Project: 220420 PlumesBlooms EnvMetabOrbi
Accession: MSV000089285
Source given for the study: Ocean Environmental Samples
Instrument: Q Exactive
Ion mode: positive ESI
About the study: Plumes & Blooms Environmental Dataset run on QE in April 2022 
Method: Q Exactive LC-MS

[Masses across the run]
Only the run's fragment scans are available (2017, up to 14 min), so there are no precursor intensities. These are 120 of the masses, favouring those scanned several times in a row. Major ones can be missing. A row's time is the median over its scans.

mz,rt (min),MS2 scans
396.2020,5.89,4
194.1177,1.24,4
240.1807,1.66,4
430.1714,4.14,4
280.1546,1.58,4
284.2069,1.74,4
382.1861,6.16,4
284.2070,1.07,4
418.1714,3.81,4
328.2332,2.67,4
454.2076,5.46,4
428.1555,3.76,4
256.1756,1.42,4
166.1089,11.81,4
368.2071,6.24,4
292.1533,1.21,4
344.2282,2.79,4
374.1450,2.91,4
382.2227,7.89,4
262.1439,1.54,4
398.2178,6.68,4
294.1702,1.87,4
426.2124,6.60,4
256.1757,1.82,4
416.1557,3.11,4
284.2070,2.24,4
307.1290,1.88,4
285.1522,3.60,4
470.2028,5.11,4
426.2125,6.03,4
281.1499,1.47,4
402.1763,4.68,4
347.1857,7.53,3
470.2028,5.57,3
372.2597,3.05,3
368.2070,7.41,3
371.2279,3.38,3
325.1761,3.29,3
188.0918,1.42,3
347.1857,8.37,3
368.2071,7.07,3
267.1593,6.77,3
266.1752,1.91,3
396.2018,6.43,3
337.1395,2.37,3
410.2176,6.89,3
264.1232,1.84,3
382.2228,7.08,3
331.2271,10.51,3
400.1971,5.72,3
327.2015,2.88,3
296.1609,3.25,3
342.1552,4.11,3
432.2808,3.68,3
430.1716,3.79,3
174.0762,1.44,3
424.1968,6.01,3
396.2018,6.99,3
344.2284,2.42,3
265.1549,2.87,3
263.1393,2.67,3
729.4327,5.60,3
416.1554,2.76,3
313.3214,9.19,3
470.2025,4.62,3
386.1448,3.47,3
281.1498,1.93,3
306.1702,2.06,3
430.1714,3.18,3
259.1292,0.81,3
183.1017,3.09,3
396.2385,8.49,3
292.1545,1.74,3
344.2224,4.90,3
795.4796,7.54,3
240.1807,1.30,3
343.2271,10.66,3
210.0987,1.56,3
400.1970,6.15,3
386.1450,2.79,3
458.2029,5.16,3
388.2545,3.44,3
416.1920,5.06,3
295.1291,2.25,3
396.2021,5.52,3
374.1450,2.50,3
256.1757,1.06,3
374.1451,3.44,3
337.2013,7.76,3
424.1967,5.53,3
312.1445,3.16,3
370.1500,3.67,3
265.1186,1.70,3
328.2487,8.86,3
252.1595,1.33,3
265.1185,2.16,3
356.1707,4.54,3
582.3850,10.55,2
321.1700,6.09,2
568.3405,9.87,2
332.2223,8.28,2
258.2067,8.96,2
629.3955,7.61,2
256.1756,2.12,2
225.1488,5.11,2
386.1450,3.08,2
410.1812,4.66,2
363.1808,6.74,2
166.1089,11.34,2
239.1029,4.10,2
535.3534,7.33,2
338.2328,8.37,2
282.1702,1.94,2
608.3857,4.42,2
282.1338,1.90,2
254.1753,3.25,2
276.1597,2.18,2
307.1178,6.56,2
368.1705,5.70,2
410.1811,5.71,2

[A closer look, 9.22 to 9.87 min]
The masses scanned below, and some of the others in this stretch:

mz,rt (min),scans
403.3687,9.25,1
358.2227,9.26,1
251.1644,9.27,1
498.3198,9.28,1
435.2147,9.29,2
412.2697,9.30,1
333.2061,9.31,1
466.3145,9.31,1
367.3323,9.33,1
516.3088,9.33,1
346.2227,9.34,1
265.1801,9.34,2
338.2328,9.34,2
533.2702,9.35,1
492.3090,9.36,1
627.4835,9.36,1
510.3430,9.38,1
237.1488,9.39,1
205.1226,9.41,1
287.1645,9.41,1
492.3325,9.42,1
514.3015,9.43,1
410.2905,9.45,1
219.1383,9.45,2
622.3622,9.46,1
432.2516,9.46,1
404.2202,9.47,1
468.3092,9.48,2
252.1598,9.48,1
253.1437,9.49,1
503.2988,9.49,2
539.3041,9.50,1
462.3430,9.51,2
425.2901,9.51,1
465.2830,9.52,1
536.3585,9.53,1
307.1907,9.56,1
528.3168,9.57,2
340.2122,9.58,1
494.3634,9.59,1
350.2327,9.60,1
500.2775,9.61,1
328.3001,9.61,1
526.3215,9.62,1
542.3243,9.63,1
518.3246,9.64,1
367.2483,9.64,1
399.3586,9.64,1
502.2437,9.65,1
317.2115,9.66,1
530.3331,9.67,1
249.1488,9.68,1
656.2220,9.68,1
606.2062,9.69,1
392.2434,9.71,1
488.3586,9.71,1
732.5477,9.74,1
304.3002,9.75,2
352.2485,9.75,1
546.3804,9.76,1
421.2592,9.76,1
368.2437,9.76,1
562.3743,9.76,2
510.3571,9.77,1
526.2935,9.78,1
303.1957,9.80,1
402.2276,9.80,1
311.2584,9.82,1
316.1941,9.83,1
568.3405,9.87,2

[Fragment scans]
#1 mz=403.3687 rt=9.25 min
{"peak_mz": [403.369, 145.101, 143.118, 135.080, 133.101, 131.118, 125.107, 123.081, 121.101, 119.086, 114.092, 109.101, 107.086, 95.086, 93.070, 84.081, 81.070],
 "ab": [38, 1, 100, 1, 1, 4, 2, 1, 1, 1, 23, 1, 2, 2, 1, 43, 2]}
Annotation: Ion C26H47N2O+, likely [M+H]+ of C26H46N2O; structure open.
Structure candidates for C26H46N2O [M+H]+, most likely first: CC(=O)NCCCCNCC=C(C)CCC=C(C)CCC=C(C)CCC=C(C)C (in silico) 10% | C=C1CCC2C(C)(C)CCCC2(C)C1CCC(C)=CCNCCCCNC(C)=O (in silico) 3% | not listed 87%
Assigned peaks: 84.081 C5H10N+ | 114.092 C6H12NO+ | 131.118 C6H15N2O+ | 143.118 C7H15N2O+ | 403.369 C26H47N2O+ precursor

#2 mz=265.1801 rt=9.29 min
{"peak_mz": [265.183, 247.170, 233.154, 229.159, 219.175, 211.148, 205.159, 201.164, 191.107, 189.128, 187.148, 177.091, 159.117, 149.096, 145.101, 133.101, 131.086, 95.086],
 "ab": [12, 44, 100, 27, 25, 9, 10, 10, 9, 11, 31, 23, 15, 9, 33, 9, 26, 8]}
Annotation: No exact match. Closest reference: 9a-hydroxy-3,4a,5-trimethyl-5,6,7,8,8a,9-hexahydro-4H-benzo[f][1]benzofuran-2-one, CC1=C2CC3(C)C(C)CCCC3CC2(O)OC1=O ([M+H]+ 251.1642), shifted by +14.0157 (+CH2). Ion C16H25O3+, neutral C16H24O3. The scaffold is a hypothesis.
Assigned peaks: 95.086 C7H11+ | 131.086 C10H11+ | 133.101 C10H13+ | 145.101 C11H13+ | 149.096 C10H13O+ | 159.117 C12H15+ | 177.091 C11H13O2+ loss of C5H12O | 187.148 C14H19+ loss of C2H6O3 | 191.107 C12H15O2+ loss of C4H10O | 201.164 C15H21+ loss of CH2O2 + H2O | 205.159 C14H21O+ loss of C2H4O2 | 219.175 C15H23O+ loss of CH2O2 | 229.159 C16H21O+ loss of 2 H2O | 233.154 C15H21O2+ loss of CH4O | 247.170 C16H23O2+ loss of H2O | 265.183 C16H25O3+ precursor

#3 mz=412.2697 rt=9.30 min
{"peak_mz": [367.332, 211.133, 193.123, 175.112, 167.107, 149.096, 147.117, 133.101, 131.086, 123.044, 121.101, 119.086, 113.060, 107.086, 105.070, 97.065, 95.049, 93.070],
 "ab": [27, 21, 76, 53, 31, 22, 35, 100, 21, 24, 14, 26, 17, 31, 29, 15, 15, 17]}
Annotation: Tentative composition C22H38NO6+.
Assigned peaks: 93.070 C7H9+ | 95.049 C6H7O+ | 97.065 C6H9O+ | 105.070 C8H9+ | 107.086 C8H11+ | 113.060 C6H9O2+ | 119.086 C9H11+ | 121.101 C9H13+ | 123.044 C7H7O2+ | 131.086 C10H11+ | 133.101 C10H13+ | 147.117 C11H15+ | 149.096 C10H13O+ | 167.107 C10H15O2+ | 175.112 C12H15O+ | 193.123 C12H17O2+ | 211.133 C12H19O3+

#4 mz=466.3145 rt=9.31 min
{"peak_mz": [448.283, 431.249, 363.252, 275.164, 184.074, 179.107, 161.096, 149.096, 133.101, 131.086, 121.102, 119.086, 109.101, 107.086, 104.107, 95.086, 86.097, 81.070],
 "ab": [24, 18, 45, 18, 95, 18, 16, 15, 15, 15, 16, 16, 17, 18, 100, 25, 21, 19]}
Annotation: Small ions: 149.096 C10H13O+, 133.101 C10H13+, 131.086 C10H11+, 121.102 C9H13+, 119.086 C9H11+, 109.101 C8H13+, 107.086 C8H11+, 104.107 C5H14NO+, 95.086 C7H11+, 86.097 C5H12N+, 81.070 C6H9+. Possible markers: 104.107 (choline).

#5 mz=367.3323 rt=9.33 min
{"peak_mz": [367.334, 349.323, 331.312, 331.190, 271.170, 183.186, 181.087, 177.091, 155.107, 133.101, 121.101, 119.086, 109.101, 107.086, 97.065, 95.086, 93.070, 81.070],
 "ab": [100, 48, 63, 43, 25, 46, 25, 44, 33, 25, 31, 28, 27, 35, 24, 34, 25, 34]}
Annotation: [M+H]+ of C22H42N2O2, probably 1,13-diazacyclotetracosane-2,14-dione, O=C1CCCCCCCCCCNC(=O)CCCCCCCCCCN1. This scan alone may not settle the call.
Structure candidates for C22H42N2O2 [M+H]+, most likely first: 1,13-diazacyclotetracosane-2,14-dione, O=C1CCCCCCCCCCNC(=O)CCCCCCCCCCN1 72% | not listed 28%
Assigned peaks: 81.070 C6H9+ | 93.070 C7H9+ | 95.086 C7H11+ | 97.065 C6H9O+ | 107.086 C8H11+ | 109.101 C8H13+ | 119.086 C9H11+ | 121.101 C9H13+ | 133.101 C10H13+ | 155.107 C9H15O2+ | 177.091 C11H13O2+ | 183.186 C11H23N2+ | 331.312 C22H39N2+ loss of 2 H2O | 367.334 C22H43N2O2+ precursor

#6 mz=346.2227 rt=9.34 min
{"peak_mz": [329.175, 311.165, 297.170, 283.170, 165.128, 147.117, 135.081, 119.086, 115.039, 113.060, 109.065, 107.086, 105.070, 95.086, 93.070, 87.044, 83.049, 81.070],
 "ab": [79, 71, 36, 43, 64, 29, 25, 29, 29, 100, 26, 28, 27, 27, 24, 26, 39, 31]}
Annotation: Ion formula C17H32NO6+; adduct and structure open. This ion alone may not settle the call.
Assigned peaks: 81.070 C6H9+ | 83.049 C5H7O+ | 87.044 C4H7O2+ | 93.070 C7H9+ | 95.086 C7H11+ | 105.070 C8H9+ | 107.086 C8H11+ | 109.065 C7H9O+ | 113.060 C6H9O2+ | 115.039 C5H7O3+ | 119.086 C9H11+ | 135.081 C9H11O+ | 147.117 C11H15+ | 165.128 C11H17O+ | 297.170 C16H25O5+

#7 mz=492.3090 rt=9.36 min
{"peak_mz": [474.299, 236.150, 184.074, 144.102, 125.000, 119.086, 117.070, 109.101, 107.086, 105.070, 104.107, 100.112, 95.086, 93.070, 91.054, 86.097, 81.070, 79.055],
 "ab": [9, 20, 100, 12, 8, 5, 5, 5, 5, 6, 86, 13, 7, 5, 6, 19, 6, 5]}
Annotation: Lipid: LPC 16:2 (C24H46NO7P, [M+H]+).
Assigned peaks: 79.055 C6H7+ | 81.070 C6H9+ | 86.097 C5H12N+ | 91.054 C7H7+ | 93.070 C7H9+ | 95.086 C7H11+ | 100.112 C6H14N+ | 104.107 C5H14NO+ | 105.070 C8H9+ | 107.086 C8H11+ | 109.101 C8H13+ | 117.070 C9H9+ | 119.086 C9H11+ | 125.000 C2H6O4P+ | 144.102 C7H14NO2+ | 184.074 C5H15NO4P+ | 474.299 C24H45NO6P+ loss of H2O

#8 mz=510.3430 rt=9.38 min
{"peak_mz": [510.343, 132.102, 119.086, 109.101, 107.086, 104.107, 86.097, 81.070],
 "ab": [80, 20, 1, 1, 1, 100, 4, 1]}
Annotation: Ion formula C28H48NO7+; adduct and structure open. Likely class: Fatty Acyls.
Assigned peaks: 104.107 C5H14NO+ | 132.102 C6H14NO2+ | 510.343 C28H48NO7+ precursor

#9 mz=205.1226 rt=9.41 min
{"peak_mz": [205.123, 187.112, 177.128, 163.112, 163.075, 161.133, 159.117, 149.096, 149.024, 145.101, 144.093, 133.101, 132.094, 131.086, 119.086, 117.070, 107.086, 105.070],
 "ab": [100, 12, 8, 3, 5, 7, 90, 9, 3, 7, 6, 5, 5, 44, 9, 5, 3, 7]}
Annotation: Ion formula C13H17O2+; adduct and structure open.
Assigned peaks: 105.070 C8H9+ | 117.070 C9H9+ loss of C4H8O2 | 119.086 C9H11+ loss of C4H6O2 | 131.086 C10H11+ loss of C3H6O2 | 133.101 C10H13+ loss of C3H4O2 | 145.101 C11H13+ loss of C2H4O2 | 149.096 C10H13O+ loss of C3H4O | 159.117 C12H15+ loss of CH2O2 | 161.133 C12H17+ loss of CO2 | 163.075 C10H11O2+ loss of C3H6 | 177.128 C12H17O+ loss of CO | 187.112 C13H15O+ loss of H2O | 205.123 C13H17O2+ precursor

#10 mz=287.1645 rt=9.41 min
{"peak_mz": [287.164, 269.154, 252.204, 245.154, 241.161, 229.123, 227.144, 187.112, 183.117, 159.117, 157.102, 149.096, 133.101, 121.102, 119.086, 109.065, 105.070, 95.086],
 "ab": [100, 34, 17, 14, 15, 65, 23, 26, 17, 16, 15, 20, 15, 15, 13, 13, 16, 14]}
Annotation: Ion formula C18H23O3+; adduct and structure open.
Assigned peaks: 95.086 C7H11+ | 105.070 C8H9+ | 109.065 C7H9O+ | 119.086 C9H11+ | 121.102 C9H13+ | 133.101 C10H13+ | 149.096 C10H13O+ | 157.102 C12H13+ | 159.117 C12H15+ | 183.117 C14H15+ | 187.112 C13H15O+ | 227.144 C16H19O+ loss of C2H4O2 | 229.123 C15H17O2+ loss of C3H6O | 245.154 C16H21O2+ loss of C2H2O | 269.154 C18H21O2+ loss of H2O | 287.164 C18H23O3+ precursor

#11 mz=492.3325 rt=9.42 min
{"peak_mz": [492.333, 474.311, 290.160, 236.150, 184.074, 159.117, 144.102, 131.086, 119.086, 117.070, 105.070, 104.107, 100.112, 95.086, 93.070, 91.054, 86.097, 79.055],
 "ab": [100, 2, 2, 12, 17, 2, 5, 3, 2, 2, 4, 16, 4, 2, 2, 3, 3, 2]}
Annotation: Lipid: LDGTS 18:5 (C28H45NO6, [M+H]+).
Assigned peaks: 79.055 C6H7+ | 91.054 C7H7+ | 93.070 C7H9+ | 95.086 C7H11+ | 100.112 C6H14N+ | 105.070 C8H9+ | 117.070 C9H9+ | 119.086 C9H11+ | 131.086 C10H11+ | 144.102 C7H14NO2+ | 159.117 C12H15+ | 236.150 C10H22NO5+ | 290.160 C13H24NO6+ | 492.333 C28H46NO6+ precursor

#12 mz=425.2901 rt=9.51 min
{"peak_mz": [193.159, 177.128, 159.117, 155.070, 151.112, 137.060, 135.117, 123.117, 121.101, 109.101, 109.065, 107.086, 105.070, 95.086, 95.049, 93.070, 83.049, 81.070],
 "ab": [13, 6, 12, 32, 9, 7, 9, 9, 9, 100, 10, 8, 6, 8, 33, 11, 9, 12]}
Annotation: Ion formula C24H41O6+; adduct and structure open.
Assigned peaks: 81.070 C6H9+ | 83.049 C5H7O+ | 93.070 C7H9+ | 95.049 C6H7O+ | 95.086 C7H11+ | 105.070 C8H9+ | 107.086 C8H11+ | 109.065 C7H9O+ | 109.101 C8H13+ | 121.101 C9H13+ | 123.117 C9H15+ | 135.117 C10H15+ | 137.060 C8H9O2+ | 151.112 C10H15O+ | 155.070 C8H11O3+ | 159.117 C12H15+ | 177.128 C12H17O+ | 193.159 C13H21O+

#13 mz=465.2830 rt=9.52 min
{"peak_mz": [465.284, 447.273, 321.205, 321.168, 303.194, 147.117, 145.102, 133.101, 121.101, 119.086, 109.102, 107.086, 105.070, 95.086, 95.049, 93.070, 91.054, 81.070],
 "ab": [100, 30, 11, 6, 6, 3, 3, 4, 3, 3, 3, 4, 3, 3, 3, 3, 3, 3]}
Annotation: Ion C24H42NaO7+, likely [M+Na]+ of C24H42O7; structure open.
Assigned peaks: 81.070 C6H9+ | 91.054 C7H7+ | 93.070 C7H9+ | 95.049 C6H7O+ | 95.086 C7H11+ | 105.070 C8H9+ | 107.086 C8H11+ | 109.102 C8H13+ | 119.086 C9H11+ | 121.101 C9H13+ | 133.101 C10H13+ | 145.102 C11H13+ | 147.117 C11H15+ | 303.194 C17H28NaO3+ | 321.168 C16H26NaO5+ | 321.205 C17H30NaO4+ | 447.273 C24H40NaO6+ loss of H2O | 465.284 C24H42NaO7+ precursor

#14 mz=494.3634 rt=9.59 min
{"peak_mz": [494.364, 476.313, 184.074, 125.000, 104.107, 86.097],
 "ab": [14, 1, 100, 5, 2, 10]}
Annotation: Candidate ion formulas, none certain: C27H53NNaO3S+, score 0.10. Small ions: 86.097 C5H12N+.

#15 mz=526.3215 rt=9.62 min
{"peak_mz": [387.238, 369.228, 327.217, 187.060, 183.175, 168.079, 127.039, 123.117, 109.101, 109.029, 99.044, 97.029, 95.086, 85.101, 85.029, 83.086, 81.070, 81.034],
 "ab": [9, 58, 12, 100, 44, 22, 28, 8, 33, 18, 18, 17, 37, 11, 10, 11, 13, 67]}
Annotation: Tentative composition C24H48NO11+.
Assigned peaks: 81.034 C5H5O+ | 81.070 C6H9+ | 83.086 C6H11+ | 85.029 C4H5O2+ | 85.101 C6H13+ | 95.086 C7H11+ | 97.029 C5H5O2+ | 99.044 C5H7O2+ | 109.029 C6H5O2+ | 109.101 C8H13+ | 123.117 C9H15+ | 127.039 C6H7O3+ | 168.079 C9H12O3+• | 183.175 C12H23O+ | 187.060 C8H11O5+

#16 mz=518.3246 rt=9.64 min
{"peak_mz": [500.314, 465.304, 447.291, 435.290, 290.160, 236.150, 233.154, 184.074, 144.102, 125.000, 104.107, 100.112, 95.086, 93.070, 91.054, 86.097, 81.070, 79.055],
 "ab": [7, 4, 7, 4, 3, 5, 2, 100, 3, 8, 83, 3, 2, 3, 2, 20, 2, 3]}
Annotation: Level 3: LPC 18:3 | C26H48NO7P | [M+H]+.
Assigned peaks: 86.097 C5H12N+ | 104.107 C5H14NO+ | 125.000 C2H6O4P+ | 184.074 C5H15NO4P+ | 500.314 C26H47NO6P+ loss of H2O

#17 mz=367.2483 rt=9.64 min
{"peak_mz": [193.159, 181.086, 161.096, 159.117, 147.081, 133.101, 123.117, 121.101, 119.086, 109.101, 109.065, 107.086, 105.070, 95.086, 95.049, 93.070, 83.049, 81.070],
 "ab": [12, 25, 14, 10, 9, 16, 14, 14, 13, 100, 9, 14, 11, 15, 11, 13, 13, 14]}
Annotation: Ion formula C21H35O5+; adduct and structure open.
Assigned peaks: 81.070 C6H9+ | 83.049 C5H7O+ | 93.070 C7H9+ | 95.049 C6H7O+ | 95.086 C7H11+ | 105.070 C8H9+ | 107.086 C8H11+ | 109.065 C7H9O+ | 109.101 C8H13+ | 119.086 C9H11+ | 121.101 C9H13+ | 123.117 C9H15+ | 133.101 C10H13+ | 147.081 C10H11O+ | 159.117 C12H15+ | 161.096 C11H13O+ | 181.086 C10H13O3+ | 193.159 C13H21O+

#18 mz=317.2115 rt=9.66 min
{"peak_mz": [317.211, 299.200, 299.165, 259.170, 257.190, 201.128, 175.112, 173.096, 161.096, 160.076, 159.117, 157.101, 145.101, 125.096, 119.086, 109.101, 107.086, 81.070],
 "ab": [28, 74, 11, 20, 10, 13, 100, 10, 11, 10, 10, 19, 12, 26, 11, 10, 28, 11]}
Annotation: Ion formula C20H29O3+; adduct and structure open.
Assigned peaks: 81.070 C6H9+ | 107.086 C8H11+ | 109.101 C8H13+ | 119.086 C9H11+ | 125.096 C8H13O+ | 145.101 C11H13+ | 157.101 C12H13+ | 159.117 C12H15+ | 161.096 C11H13O+ | 173.096 C12H13O+ | 175.112 C12H15O+ | 201.128 C14H17O+ | 257.190 C18H25O+ loss of C2H4O2 | 259.170 C17H23O2+ loss of C3H6O | 299.200 C20H27O2+ loss of H2O | 317.211 C20H29O3+ precursor

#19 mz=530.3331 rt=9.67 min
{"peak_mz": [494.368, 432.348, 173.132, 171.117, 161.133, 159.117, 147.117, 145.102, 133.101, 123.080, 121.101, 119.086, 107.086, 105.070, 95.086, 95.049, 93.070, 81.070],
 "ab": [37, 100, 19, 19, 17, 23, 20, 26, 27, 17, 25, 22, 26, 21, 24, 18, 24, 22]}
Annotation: Ion C27H48NO9+, likely [M+NH4]+ of C27H44O9; structure open. This scan alone may not settle the call.
Assigned peaks: 81.070 C6H9+ | 93.070 C7H9+ | 95.049 C6H7O+ | 95.086 C7H11+ | 105.070 C8H9+ | 107.086 C8H11+ | 119.086 C9H11+ | 121.101 C9H13+ | 123.080 C8H11O+ | 133.101 C10H13+ | 145.102 C11H13+ | 147.117 C11H15+ | 159.117 C12H15+ | 161.133 C12H17+ | 171.117 C13H15+ | 173.132 C13H17+

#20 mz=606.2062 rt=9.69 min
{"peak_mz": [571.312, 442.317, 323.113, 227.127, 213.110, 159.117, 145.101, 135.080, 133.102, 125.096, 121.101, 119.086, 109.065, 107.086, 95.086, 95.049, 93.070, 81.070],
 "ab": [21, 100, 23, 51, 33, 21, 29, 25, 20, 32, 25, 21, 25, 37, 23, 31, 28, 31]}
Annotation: Small ions: 159.117 C12H15+, 145.101 C11H13+, 135.080 C9H11O+, 133.102 C10H13+, 125.096 C8H13O+, 121.101 C9H13+, 119.086 C9H11+, 109.065 C7H9O+, 107.086 C8H11+, 95.086 C7H11+, 95.049 C6H7O+, 93.070 C7H9+, 81.070 C6H9+.

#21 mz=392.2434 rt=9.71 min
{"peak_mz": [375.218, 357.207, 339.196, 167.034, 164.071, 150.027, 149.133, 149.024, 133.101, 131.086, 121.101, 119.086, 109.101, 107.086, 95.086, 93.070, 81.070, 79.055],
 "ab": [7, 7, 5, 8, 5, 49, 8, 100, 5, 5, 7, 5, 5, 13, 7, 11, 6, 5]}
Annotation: Ion C22H34NO5+, likely [M+NH4]+ of C22H30O5; structure open.
Assigned peaks: 79.055 C6H7+ | 81.070 C6H9+ | 93.070 C7H9+ | 95.086 C7H11+ | 107.086 C8H11+ | 109.101 C8H13+ | 119.086 C9H11+ | 121.101 C9H13+ | 131.086 C10H11+ | 133.101 C10H13+ | 149.024 C8H5O3+ | 149.133 C11H17+ | 164.071 C9H10NO2+ | 167.034 C8H7O4+ | 339.196 C22H27O3+ loss of 2 H2O + NH3 | 357.207 C22H29O4+ loss of H2O + NH3 | 375.218 C22H31O5+ loss of NH3

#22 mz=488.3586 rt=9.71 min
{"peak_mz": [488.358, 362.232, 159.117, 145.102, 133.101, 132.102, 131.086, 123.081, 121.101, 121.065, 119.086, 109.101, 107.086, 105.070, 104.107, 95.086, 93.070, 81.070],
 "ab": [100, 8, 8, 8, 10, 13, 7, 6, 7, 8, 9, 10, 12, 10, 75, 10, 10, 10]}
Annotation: Candidate ion formulas, none certain: C26H50NO7+, score 0.78. Under C26H50NO7+: assigned product ions: 159.117 C12H15+, 145.102 C11H13+, 133.101 C10H13+, 131.086 C10H11+, 123.081 C8H11O+, 121.101 C9H13+, 121.065 C8H9O+, 119.086 C9H11+, 109.101 C8H13+, 107.086 C8H11+, 105.070 C8H9+, 95.086 C7H11+, 93.070 C7H9+, 81.070 C6H9+.

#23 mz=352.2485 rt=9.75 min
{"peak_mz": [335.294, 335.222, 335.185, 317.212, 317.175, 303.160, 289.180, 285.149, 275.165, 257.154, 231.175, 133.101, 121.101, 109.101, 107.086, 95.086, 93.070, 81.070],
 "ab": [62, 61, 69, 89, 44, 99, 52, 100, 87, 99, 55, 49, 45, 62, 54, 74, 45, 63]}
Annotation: Ion C20H34NO4+, likely [M+NH4]+ of C20H30O4; structure open.
Assigned peaks: 81.070 C6H9+ | 93.070 C7H9+ | 95.086 C7H11+ | 107.086 C8H11+ | 109.101 C8H13+ | 121.101 C9H13+ | 133.101 C10H13+ | 231.175 C16H23O+ | 257.154 C17H21O2+ | 275.165 C17H23O3+ | 289.180 C18H25O3+ | 317.212 C20H29O3+ loss of H2O + NH3 | 335.222 C20H31O4+ loss of NH3

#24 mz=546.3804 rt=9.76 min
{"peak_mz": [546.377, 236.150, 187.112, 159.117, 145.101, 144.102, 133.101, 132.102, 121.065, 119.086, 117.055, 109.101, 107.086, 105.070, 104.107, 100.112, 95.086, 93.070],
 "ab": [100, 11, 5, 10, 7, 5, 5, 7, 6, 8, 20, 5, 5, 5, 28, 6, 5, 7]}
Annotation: Lipid: LDGTS 22:6 (C32H51NO6, [M+H]+).
Assigned peaks: 93.070 C7H9+ | 95.086 C7H11+ | 100.112 C6H14N+ | 105.070 C8H9+ | 107.086 C8H11+ | 109.101 C8H13+ | 117.055 C5H9O3+ | 119.086 C9H11+ | 121.065 C8H9O+ | 132.102 C6H14NO2+ | 133.101 C10H13+ | 144.102 C7H14NO2+ | 145.101 C11H13+ | 159.117 C12H15+ | 187.112 C13H15O+ | 236.150 C10H22NO5+ | 546.377 C32H52NO6+ precursor

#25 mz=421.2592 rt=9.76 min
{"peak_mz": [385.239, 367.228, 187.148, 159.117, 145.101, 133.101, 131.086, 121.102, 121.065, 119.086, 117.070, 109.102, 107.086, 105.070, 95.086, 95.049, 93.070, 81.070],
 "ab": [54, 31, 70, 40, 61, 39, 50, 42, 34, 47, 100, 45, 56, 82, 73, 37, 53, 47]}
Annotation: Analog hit: Bufalin | CC12CCC(O)CC1CCC1C2CCC2(C)C(c3ccc(=O)oc3)CCC12O | [M+H]+ | delta +34.0055 | +H2O2. So [M+H]+ of C24H36O6. The formula is firmer than the structure.
Assigned peaks: 81.070 C6H9+ | 93.070 C7H9+ | 95.086 C7H11+ | 105.070 C8H9+ | 107.086 C8H11+ | 109.102 C8H13+ | 117.070 C9H9+ | 119.086 C9H11+ | 121.065 C8H9O+ | 121.102 C9H13+ | 131.086 C10H11+ | 133.101 C10H13+ | 145.101 C11H13+ | 159.117 C12H15+ | 187.148 C14H19+ | 385.239 C24H33O4+ loss of 2 H2O

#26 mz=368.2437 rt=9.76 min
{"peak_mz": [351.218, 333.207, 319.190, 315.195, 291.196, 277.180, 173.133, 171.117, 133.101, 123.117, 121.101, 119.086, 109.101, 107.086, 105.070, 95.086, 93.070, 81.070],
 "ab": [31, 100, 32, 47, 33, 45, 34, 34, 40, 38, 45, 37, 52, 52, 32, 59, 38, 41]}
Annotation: Ion C20H34NO5+, likely [M+NH4]+ of C20H30O5; structure open.
Assigned peaks: 81.070 C6H9+ | 93.070 C7H9+ | 95.086 C7H11+ | 105.070 C8H9+ | 107.086 C8H11+ | 109.101 C8H13+ | 119.086 C9H11+ | 121.101 C9H13+ | 123.117 C9H15+ | 133.101 C10H13+ | 171.117 C13H15+ | 173.133 C13H17+ | 277.180 C17H25O3+ loss of C3H9NO2 | 291.196 C18H27O3+ loss of C2H7NO2 | 315.195 C20H27O3+ loss of 2 H2O + NH3 | 319.190 C19H27O4+ | 333.207 C20H29O4+ loss of H2O + NH3 | 351.218 C20H31O5+ loss of NH3

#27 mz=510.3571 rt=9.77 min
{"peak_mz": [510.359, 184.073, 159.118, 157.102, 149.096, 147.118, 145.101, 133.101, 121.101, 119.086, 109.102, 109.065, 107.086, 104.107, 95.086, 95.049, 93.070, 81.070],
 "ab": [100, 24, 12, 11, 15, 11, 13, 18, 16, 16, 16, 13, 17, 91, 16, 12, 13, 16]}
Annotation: Candidate ion formulas, none certain: C32H48NO4+, score 0.23. Small ions: 157.102 C12H13+, 149.096 C10H13O+, 145.101 C11H13+, 133.101 C10H13+, 121.101 C9H13+, 119.086 C9H11+, 109.102 C8H13+, 109.065 C7H9O+, 107.086 C8H11+, 104.107 C5H14NO+, 95.086 C7H11+, 95.049 C6H7O+, 93.070 C7H9+, 81.070 C6H9+. Possible markers: 104.107 (choline).

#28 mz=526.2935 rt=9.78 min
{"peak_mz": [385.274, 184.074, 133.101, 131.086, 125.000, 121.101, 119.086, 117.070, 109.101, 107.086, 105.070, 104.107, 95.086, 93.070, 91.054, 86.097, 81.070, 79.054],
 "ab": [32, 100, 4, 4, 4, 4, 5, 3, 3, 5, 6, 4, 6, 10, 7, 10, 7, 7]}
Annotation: Ion formula C27H45NO7P+; adduct and structure open.
Assigned peaks: 79.054 C6H7+ | 81.070 C6H9+ | 86.097 C5H12N+ | 91.054 C7H7+ | 93.070 C7H9+ | 95.086 C7H11+ | 105.070 C8H9+ | 107.086 C8H11+ | 119.086 C9H11+ | 125.000 C2H6O4P+ | 131.086 C10H11+ | 184.074 C5H15NO4P+ | 385.274 C25H37O3+

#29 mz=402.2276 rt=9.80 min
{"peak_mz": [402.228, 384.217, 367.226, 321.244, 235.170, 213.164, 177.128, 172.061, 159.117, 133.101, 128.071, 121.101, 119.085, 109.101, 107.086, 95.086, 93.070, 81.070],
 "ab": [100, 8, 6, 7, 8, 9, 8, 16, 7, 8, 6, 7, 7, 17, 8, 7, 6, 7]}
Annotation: Tentative composition C23H32NO5+.
Assigned peaks: 81.070 C6H9+ | 93.070 C7H9+ | 95.086 C7H11+ | 107.086 C8H11+ | 109.101 C8H13+ | 119.085 C9H11+ | 121.101 C9H13+ | 128.071 C6H10NO2+ | 133.101 C10H13+ | 159.117 C12H15+ | 172.061 C7H10NO4+ | 177.128 C12H17O+ | 213.164 C16H21+ | 235.170 C15H23O2+ | 384.217 C23H30NO4+ loss of H2O | 402.228 C23H32NO5+ precursor

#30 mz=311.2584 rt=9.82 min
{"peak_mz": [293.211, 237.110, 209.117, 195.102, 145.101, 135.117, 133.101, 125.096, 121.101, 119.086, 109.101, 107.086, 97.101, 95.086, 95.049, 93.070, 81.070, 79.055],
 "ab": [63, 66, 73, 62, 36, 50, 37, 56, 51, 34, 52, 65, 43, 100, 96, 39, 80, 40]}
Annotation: Ion formula C19H35O3+; adduct and structure open.
Assigned peaks: 79.055 C6H7+ | 81.070 C6H9+ | 93.070 C7H9+ | 95.049 C6H7O+ | 95.086 C7H11+ | 97.101 C7H13+ | 107.086 C8H11+ | 109.101 C8H13+ | 119.086 C9H11+ | 121.101 C9H13+ | 125.096 C8H13O+ | 133.101 C10H13+ | 135.117 C10H15+ | 145.101 C11H13+

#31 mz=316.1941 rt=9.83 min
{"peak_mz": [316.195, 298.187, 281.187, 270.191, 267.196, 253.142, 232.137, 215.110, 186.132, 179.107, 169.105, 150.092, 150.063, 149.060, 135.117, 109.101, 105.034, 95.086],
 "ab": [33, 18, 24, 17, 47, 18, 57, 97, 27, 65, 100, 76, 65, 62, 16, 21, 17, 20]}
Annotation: Tentative composition C16H30NO3S+.
Assigned peaks: 95.086 C7H11+ | 105.034 C7H5O+ | 109.101 C8H13+ | 135.117 C10H15+ | 149.060 C9H9O2+ | 150.092 C9H12NO+ | 169.105 C10H17S+ | 179.107 C11H15O2+ | 186.132 C10H20NS+ | 215.110 C11H19O2S+ | 232.137 C11H22NO2S+ loss of C5H8O | 267.196 C16H27O3+ loss of H3NS | 316.195 C16H30NO3S+ precursor

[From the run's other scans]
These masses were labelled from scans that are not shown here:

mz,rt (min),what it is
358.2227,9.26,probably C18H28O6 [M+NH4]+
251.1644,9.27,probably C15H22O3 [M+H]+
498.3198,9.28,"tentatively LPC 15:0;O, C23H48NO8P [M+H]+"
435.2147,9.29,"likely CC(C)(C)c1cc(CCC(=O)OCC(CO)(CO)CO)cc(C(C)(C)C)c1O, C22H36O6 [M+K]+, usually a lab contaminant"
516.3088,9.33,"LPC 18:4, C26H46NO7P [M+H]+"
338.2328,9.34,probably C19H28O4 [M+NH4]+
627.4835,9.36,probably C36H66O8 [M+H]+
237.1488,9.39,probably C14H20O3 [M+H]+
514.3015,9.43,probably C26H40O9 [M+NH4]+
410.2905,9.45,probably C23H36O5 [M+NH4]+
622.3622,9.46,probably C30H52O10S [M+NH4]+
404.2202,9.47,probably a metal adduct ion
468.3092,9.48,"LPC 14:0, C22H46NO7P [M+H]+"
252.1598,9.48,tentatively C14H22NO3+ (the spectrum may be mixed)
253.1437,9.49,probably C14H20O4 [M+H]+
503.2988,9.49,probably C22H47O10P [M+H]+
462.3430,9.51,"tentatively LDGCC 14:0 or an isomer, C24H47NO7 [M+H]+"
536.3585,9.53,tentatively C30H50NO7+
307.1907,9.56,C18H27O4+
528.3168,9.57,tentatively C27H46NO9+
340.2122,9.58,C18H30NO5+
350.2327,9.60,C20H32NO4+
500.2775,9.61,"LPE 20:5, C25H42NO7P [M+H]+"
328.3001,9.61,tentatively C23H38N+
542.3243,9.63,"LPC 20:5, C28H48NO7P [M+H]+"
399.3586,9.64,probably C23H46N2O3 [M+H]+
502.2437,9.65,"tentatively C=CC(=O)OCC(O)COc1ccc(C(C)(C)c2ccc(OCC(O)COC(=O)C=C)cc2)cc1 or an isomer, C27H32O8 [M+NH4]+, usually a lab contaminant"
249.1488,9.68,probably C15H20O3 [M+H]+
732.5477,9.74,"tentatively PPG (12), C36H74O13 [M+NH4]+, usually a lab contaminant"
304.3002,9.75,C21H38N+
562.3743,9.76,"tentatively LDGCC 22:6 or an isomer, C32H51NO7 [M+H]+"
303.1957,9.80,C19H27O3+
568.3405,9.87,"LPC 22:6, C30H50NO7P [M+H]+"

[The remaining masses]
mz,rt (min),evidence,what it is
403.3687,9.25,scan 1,probably C26H46N2O [M+H]+
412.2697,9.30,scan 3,tentatively C22H38NO6+
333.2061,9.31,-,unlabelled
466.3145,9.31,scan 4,unlabelled
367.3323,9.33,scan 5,"likely 1,13-diazacyclotetracosane-2,14-dione, C22H42N2O2 [M+H]+, usually a lab contaminant"
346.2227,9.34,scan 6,probably C17H32NO6+
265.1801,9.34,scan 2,probably C16H24O3 [M+H]+
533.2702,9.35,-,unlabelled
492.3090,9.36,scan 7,"LPC 16:2, C24H46NO7P [M+H]+"
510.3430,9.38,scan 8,C28H48NO7+
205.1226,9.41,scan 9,C13H17O2+
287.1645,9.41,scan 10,C18H23O3+
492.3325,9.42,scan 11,"LDGTS 18:5, C28H45NO6 [M+H]+"
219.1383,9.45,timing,probably [M+H-H2O]+ of the molecule that gives 237.1488 (C14H20O3)
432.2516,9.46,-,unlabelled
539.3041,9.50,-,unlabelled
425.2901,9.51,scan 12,C24H41O6+
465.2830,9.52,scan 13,probably C24H42O7 [M+Na]+
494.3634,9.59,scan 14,unlabelled
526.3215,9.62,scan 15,tentatively C24H48NO11+
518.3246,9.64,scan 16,"LPC 18:3, C26H48NO7P [M+H]+"
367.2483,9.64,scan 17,C21H35O5+
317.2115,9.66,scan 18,C20H29O3+
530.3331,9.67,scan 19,probably C27H44O9 [M+NH4]+
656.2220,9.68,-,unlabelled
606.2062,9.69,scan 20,unlabelled
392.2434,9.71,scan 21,probably C22H30O5 [M+NH4]+
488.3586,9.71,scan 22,unlabelled
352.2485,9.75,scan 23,probably C20H30O4 [M+NH4]+
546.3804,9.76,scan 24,"LDGTS 22:6, C32H51NO6 [M+H]+"
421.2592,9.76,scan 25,probably C24H36O6 [M+H]+
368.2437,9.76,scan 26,probably C20H30O5 [M+NH4]+
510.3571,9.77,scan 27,unlabelled
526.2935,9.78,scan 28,C27H45NO7P+
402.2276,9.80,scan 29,tentatively C23H32NO5+
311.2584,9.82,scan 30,C19H35O3+
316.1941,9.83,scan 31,tentatively C16H30NO3S+

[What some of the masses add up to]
- At 9.39 min, 2 masses probably come from one molecule, C14H20O3: 237.1488 [M+H]+ and 219.1383 [M+H-H2O]+.